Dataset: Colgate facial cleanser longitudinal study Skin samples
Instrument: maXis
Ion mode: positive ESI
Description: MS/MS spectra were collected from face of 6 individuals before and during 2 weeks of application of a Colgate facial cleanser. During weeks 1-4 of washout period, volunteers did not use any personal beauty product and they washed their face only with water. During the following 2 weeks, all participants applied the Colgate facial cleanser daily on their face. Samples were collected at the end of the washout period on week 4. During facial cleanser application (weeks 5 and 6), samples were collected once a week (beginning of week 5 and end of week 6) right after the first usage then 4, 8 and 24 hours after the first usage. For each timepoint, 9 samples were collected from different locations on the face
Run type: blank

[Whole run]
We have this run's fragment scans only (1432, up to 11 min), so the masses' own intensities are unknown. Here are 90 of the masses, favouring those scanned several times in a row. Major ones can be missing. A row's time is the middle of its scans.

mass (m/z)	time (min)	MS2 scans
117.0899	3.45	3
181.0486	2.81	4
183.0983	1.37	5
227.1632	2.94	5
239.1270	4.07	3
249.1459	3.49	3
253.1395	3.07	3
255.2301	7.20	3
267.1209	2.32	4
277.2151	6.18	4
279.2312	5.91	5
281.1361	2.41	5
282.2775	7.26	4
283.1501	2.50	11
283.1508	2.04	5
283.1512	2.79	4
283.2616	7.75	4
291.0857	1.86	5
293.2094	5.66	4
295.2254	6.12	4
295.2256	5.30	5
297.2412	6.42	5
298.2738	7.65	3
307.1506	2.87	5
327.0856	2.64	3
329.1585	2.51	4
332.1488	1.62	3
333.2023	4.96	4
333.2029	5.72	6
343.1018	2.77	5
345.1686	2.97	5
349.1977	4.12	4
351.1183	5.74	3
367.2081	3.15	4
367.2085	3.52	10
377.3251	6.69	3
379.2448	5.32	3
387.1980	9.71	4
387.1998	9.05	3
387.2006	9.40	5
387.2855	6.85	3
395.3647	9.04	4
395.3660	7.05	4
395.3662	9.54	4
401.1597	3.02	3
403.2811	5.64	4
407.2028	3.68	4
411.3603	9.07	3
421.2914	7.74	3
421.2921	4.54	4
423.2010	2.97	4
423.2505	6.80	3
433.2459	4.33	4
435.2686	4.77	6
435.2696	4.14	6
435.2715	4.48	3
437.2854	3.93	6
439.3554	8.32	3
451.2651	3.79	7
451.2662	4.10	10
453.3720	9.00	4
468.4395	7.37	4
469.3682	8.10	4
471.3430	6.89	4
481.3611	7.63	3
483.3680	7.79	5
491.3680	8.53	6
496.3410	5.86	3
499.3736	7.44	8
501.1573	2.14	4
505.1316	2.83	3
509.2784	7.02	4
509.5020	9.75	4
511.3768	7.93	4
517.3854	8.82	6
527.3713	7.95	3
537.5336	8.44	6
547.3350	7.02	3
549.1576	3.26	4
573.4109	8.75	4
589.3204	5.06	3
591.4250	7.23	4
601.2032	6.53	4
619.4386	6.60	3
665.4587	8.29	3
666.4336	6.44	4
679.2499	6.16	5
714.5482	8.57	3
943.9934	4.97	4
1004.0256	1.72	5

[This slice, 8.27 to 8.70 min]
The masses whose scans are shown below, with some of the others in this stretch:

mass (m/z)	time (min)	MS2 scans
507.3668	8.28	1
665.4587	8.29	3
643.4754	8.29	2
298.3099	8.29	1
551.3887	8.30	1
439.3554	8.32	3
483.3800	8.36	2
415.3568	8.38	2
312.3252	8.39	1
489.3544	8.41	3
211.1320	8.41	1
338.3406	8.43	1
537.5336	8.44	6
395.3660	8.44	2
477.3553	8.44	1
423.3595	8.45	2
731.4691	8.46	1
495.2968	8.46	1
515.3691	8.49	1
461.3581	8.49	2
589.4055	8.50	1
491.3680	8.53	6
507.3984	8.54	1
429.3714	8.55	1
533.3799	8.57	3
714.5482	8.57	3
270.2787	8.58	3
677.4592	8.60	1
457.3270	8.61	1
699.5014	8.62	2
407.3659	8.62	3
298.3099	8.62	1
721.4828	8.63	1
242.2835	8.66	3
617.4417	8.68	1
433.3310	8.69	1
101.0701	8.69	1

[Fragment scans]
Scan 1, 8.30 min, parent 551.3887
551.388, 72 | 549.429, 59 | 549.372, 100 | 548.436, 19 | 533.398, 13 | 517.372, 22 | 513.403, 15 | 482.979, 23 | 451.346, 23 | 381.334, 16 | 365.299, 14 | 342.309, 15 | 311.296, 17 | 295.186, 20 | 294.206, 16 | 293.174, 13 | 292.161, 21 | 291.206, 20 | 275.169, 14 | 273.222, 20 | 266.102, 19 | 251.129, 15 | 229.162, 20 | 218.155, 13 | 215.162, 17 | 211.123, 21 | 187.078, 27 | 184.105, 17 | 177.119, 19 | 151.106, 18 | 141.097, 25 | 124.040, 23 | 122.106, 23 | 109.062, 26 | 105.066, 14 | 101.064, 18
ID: Fragments with one fitting formula: 151.106 C5H15N2O3+, 124.040 C6H6NO2+.

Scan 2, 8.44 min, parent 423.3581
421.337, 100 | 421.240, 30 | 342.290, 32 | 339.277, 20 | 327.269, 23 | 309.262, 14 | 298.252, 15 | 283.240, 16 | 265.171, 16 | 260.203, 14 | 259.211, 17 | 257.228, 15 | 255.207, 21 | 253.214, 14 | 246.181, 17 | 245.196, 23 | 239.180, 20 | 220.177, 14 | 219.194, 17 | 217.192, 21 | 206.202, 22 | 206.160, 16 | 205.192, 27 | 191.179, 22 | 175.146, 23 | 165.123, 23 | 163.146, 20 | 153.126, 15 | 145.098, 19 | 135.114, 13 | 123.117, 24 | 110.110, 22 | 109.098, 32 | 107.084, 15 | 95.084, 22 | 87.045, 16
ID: Fragments with one fitting formula: 123.117 C9H15+, 87.045 C4H7O2+.

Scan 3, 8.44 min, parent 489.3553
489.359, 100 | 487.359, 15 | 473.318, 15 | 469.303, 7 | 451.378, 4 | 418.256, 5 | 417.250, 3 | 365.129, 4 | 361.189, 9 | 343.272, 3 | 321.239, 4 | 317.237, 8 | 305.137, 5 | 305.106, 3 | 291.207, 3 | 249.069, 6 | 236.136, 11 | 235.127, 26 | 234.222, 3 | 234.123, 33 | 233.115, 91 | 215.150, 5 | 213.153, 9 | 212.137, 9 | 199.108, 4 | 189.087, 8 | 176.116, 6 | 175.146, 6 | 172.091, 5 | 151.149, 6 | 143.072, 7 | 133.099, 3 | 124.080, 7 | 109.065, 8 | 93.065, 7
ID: Tentative composition C30H49O5+.
Annotated peaks: 109.065: C7H9O+; 175.146: C13H19+; 233.115: C14H17O3+; 305.137: C17H21O5+; 489.359: C30H49O5+ precursor

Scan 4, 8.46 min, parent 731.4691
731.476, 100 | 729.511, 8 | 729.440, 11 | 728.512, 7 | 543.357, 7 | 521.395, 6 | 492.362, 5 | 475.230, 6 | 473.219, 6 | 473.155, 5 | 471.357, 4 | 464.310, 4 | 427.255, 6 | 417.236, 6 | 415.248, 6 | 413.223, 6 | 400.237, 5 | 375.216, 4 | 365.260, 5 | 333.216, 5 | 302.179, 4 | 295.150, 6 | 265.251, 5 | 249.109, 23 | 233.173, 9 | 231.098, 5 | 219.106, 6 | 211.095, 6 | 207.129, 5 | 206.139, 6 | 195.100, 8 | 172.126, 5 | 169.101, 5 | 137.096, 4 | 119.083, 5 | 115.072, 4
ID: Tentative composition C40H68NaO10+.
Structure candidates for C40H68O10 [M+Na]+, most likely first: COC1CC(CC2CCC(C)C(C(C)C(=O)O)O2)OC2(OC(C)(C3CCC(C)(C4OC(C5OC(O)(O)C(C)CC5C)CC4C)C3)CC2C)C1C 0.11; COC(=O)C(C)C1OC(CC2CC(O)C(C)C3(O2)OC(C)(C2CCC(C)(C4OC(C5OC(O)(O)C(C)CC5C)CC4C)C2)CC3C)CCC1C (in silico) 0.04; COC1CC(CC(O)CCC(C)=CC(C)C(=O)O)OC2(OC(C)(C3CCC(C)(C4OC(C5OC(C)(O)C(C)CC5C)CC4C)O3)CC2C)C1C (in silico) 0.03; something else 0.82
Annotated peaks: 137.096: C9H13O+; 169.101: C13H13+; 195.100: C9H16NaO3+; 231.098: C12H16NaO3+; 233.173: C12H25O4+; 249.109: C12H18NaO4+; 333.216: C22H30NaO+; 427.255: C19H39O10+; 475.230: C24H36NaO8+; 521.395: C33H54NaO3+; 731.476: C40H68NaO10+ precursor

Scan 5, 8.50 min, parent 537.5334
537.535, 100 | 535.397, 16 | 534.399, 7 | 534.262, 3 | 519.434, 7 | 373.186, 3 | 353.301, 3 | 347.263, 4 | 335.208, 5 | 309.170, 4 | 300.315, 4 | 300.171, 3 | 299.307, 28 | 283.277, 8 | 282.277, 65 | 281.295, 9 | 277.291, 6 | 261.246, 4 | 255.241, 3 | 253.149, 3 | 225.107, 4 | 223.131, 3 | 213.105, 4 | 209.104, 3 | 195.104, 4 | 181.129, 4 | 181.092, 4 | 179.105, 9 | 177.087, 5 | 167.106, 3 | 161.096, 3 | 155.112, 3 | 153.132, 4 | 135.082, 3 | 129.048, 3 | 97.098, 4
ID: Tentative composition C34H69N2O2+.
Structure candidates for C34H68N2O2 [M+H]+, most likely first: N-[2-(hexadecanoylamino)ethyl]hexadecanamide, CCCCCCCCCCCCCCCC(=O)NCCNC(=O)CCCCCCCCCCCCCCC 0.38; something else 0.62
Annotated peaks: 161.096: C11H13O+; 167.106: C10H15O2+; 179.105: C11H15O2+; 255.241: C15H31N2O+; 277.291: C20H37+; 281.295: C18H37N2+; 282.277: C18H36NO+; 299.307: C18H39N2O+; 537.535: C34H69N2O2+ precursor

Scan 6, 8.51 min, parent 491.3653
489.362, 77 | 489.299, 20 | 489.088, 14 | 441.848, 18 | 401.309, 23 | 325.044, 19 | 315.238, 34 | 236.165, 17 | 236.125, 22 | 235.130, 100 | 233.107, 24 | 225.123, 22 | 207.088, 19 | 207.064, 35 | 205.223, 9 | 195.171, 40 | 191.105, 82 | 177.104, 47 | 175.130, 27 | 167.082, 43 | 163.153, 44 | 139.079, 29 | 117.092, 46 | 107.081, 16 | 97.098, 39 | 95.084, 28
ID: Tentative composition C28H52NaO5+. A better scan would help confirm this.

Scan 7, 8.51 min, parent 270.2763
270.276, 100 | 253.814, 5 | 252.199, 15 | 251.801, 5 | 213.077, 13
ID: Tentative composition C17H36NO+. A better scan would help confirm this.

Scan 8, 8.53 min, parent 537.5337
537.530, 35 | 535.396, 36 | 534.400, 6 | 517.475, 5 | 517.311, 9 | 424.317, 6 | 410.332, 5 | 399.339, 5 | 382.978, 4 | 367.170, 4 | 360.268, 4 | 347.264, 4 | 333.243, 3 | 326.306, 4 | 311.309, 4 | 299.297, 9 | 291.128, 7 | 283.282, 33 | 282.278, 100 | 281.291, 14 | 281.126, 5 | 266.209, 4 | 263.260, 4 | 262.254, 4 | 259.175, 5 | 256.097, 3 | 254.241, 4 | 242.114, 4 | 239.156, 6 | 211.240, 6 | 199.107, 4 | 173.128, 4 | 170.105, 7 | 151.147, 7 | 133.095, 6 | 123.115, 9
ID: Ion C34H69N2O2+, likely [M+H]+ of C34H68N2O2; structure open. A better scan would help confirm this.
Structure candidates for C34H68N2O2 [M+H]+, most likely first: N-[2-(hexadecanoylamino)ethyl]hexadecanamide, CCCCCCCCCCCCCCCC(=O)NCCNC(=O)CCCCCCCCCCCCCCC 0.21; 2-hexyl-N-[2-(2-hexyldecanoylamino)ethyl]decanamide, CCCCCCCCC(CCCCCC)C(=O)NCCNC(=O)C(CCCCCC)CCCCCCCC 0.03; something else 0.76
Annotated peaks: 151.147: C11H19+; 282.278: C18H36NO+; 326.306: C20H40NO2+; 537.530: C34H69N2O2+ precursor

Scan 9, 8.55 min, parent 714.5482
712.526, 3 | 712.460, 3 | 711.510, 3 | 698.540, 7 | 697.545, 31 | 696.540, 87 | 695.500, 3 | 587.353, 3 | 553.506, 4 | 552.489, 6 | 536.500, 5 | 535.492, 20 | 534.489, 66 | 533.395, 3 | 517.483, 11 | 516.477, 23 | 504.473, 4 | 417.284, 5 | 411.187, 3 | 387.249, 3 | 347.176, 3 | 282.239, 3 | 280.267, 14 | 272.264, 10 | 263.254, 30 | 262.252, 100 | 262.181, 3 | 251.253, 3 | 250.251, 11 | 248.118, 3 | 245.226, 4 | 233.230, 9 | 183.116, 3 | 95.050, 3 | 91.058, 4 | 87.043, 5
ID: A weak lead: HexCer 34:2;O3, C40H75NO9, [M+H]+.
Annotated peaks: 250.251: C17H32N+; 262.252: C18H32N+; 417.284: C22H41O7+; 516.477: C34H62NO2+; 534.489: C34H64NO3+; 536.500: C34H66NO3+; 696.540: C40H74NO8+

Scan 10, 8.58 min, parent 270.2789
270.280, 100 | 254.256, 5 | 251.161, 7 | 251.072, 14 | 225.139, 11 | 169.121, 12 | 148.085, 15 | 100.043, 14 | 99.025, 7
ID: Tentative composition C17H36NO+. A better scan would help confirm this.

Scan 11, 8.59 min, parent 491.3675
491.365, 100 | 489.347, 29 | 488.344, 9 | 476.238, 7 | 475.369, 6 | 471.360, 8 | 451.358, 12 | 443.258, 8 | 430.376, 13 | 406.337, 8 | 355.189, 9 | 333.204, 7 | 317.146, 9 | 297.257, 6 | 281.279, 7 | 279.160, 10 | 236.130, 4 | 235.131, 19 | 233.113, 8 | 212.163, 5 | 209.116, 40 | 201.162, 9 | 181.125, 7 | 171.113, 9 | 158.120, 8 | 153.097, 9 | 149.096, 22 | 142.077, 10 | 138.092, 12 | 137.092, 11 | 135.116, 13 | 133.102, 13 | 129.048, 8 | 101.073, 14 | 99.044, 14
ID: Precursor loses HF to 471.360. Fragments with one fitting formula: 138.092 C8H12NO+, 135.116 C10H15+, 133.102 C10H13+.

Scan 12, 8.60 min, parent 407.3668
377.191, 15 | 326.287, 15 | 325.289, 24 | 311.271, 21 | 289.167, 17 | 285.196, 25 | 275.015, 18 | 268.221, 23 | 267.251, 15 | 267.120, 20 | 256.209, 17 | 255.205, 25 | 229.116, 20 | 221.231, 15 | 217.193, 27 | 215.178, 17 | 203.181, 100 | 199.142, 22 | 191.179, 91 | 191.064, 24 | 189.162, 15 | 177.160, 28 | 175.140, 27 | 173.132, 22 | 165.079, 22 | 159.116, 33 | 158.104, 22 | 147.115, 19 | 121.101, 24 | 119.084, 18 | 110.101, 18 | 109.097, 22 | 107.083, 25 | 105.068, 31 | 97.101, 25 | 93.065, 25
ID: Fragments with one fitting formula: 173.132 C13H17+, 121.101 C9H13+, 97.101 C7H13+.

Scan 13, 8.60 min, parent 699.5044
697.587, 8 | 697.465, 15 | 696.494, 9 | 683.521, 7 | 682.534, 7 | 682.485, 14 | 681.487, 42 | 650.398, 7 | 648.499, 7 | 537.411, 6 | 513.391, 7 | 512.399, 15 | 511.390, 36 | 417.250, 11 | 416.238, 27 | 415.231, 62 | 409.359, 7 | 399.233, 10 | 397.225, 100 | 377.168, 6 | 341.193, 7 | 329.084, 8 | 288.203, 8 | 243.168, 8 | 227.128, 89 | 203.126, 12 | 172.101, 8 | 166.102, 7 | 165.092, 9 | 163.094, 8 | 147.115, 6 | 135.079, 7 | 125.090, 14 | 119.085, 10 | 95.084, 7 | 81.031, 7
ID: Fragments with one fitting formula: 119.085 C9H11+.

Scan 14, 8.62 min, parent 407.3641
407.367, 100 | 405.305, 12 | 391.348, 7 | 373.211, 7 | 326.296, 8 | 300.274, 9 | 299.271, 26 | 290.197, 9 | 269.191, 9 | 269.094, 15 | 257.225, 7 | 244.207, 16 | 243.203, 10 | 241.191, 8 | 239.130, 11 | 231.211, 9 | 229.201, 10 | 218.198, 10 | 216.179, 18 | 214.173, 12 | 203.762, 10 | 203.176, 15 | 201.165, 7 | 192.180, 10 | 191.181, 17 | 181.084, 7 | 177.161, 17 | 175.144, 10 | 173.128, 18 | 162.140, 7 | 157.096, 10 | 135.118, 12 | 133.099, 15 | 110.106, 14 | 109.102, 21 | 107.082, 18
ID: The ion is C30H47+. A better scan would help confirm this.

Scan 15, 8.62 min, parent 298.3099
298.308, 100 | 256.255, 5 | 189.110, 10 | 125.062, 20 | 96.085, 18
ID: The ion is C19H40NO+.

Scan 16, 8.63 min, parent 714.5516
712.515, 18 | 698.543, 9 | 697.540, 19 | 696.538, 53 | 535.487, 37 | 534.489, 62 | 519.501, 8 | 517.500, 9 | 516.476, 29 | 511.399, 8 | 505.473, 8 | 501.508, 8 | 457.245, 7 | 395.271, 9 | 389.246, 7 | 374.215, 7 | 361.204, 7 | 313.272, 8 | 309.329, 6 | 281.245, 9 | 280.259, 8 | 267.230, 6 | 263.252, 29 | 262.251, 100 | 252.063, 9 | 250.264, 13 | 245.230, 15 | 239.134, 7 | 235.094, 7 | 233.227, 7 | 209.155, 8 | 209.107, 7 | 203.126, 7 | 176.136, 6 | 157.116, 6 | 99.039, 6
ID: Likely the lipid HexCer 34:2;O3 (C40H75NO9, [M+H]+).
Annotated peaks: 203.126: C10H19O4+; 233.227: C17H29+; 235.094: C13H15O4+; 262.251: C18H32N+; 267.230: C17H31O2+; 281.245: C18H33O2+; 313.272: C19H37O3+; 374.215: C18H32NO7+; 389.246: C27H33O2+; 505.473: C37H61+; 511.399: C30H55O6+; 516.476: C34H62NO2+; 517.500: C35H65O2+; 534.489: C34H64NO3+; 535.487: C38H63O+; 696.538: C40H74NO8+

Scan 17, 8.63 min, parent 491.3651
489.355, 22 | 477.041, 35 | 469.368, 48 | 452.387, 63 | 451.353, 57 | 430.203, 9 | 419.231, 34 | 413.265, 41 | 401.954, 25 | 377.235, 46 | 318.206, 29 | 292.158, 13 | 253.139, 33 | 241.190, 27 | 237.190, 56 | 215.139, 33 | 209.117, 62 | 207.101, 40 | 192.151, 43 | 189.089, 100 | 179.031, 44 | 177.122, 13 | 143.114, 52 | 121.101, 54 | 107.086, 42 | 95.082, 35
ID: Fragments with one fitting formula: 121.101 C9H13+, 107.086 C8H11+.

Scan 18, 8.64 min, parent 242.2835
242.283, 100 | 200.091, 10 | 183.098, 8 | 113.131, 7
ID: The ion is C16H36N+.

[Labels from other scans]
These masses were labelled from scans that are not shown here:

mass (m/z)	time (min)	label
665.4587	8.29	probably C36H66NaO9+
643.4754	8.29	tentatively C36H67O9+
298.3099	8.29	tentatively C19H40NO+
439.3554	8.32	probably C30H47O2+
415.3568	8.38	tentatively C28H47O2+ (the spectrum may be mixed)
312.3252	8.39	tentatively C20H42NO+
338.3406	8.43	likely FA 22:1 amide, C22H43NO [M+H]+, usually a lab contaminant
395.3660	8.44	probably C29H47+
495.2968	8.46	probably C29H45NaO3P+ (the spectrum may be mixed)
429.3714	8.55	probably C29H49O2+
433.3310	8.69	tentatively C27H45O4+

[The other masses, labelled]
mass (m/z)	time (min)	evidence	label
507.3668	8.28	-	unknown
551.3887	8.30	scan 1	unknown
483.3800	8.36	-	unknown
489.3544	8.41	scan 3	tentatively C30H49O5+
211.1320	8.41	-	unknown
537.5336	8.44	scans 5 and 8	probably C34H68N2O2 [M+H]+
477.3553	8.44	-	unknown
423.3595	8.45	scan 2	unknown
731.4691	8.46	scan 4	tentatively C40H68NaO10+
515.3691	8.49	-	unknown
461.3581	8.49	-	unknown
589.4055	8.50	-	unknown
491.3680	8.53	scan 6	tentatively C28H52NaO5+
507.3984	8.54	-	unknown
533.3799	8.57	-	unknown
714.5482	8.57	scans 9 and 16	likely HexCer 34:2;O3, C40H75NO9 [M+H]+
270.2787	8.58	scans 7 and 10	tentatively C17H36NO+
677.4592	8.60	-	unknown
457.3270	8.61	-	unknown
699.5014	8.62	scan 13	unknown
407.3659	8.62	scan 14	probably C30H47+
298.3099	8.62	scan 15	probably C19H40NO+
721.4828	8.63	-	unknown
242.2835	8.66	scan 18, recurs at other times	probably C16H36N+ (perhaps background, or a peak's tail)
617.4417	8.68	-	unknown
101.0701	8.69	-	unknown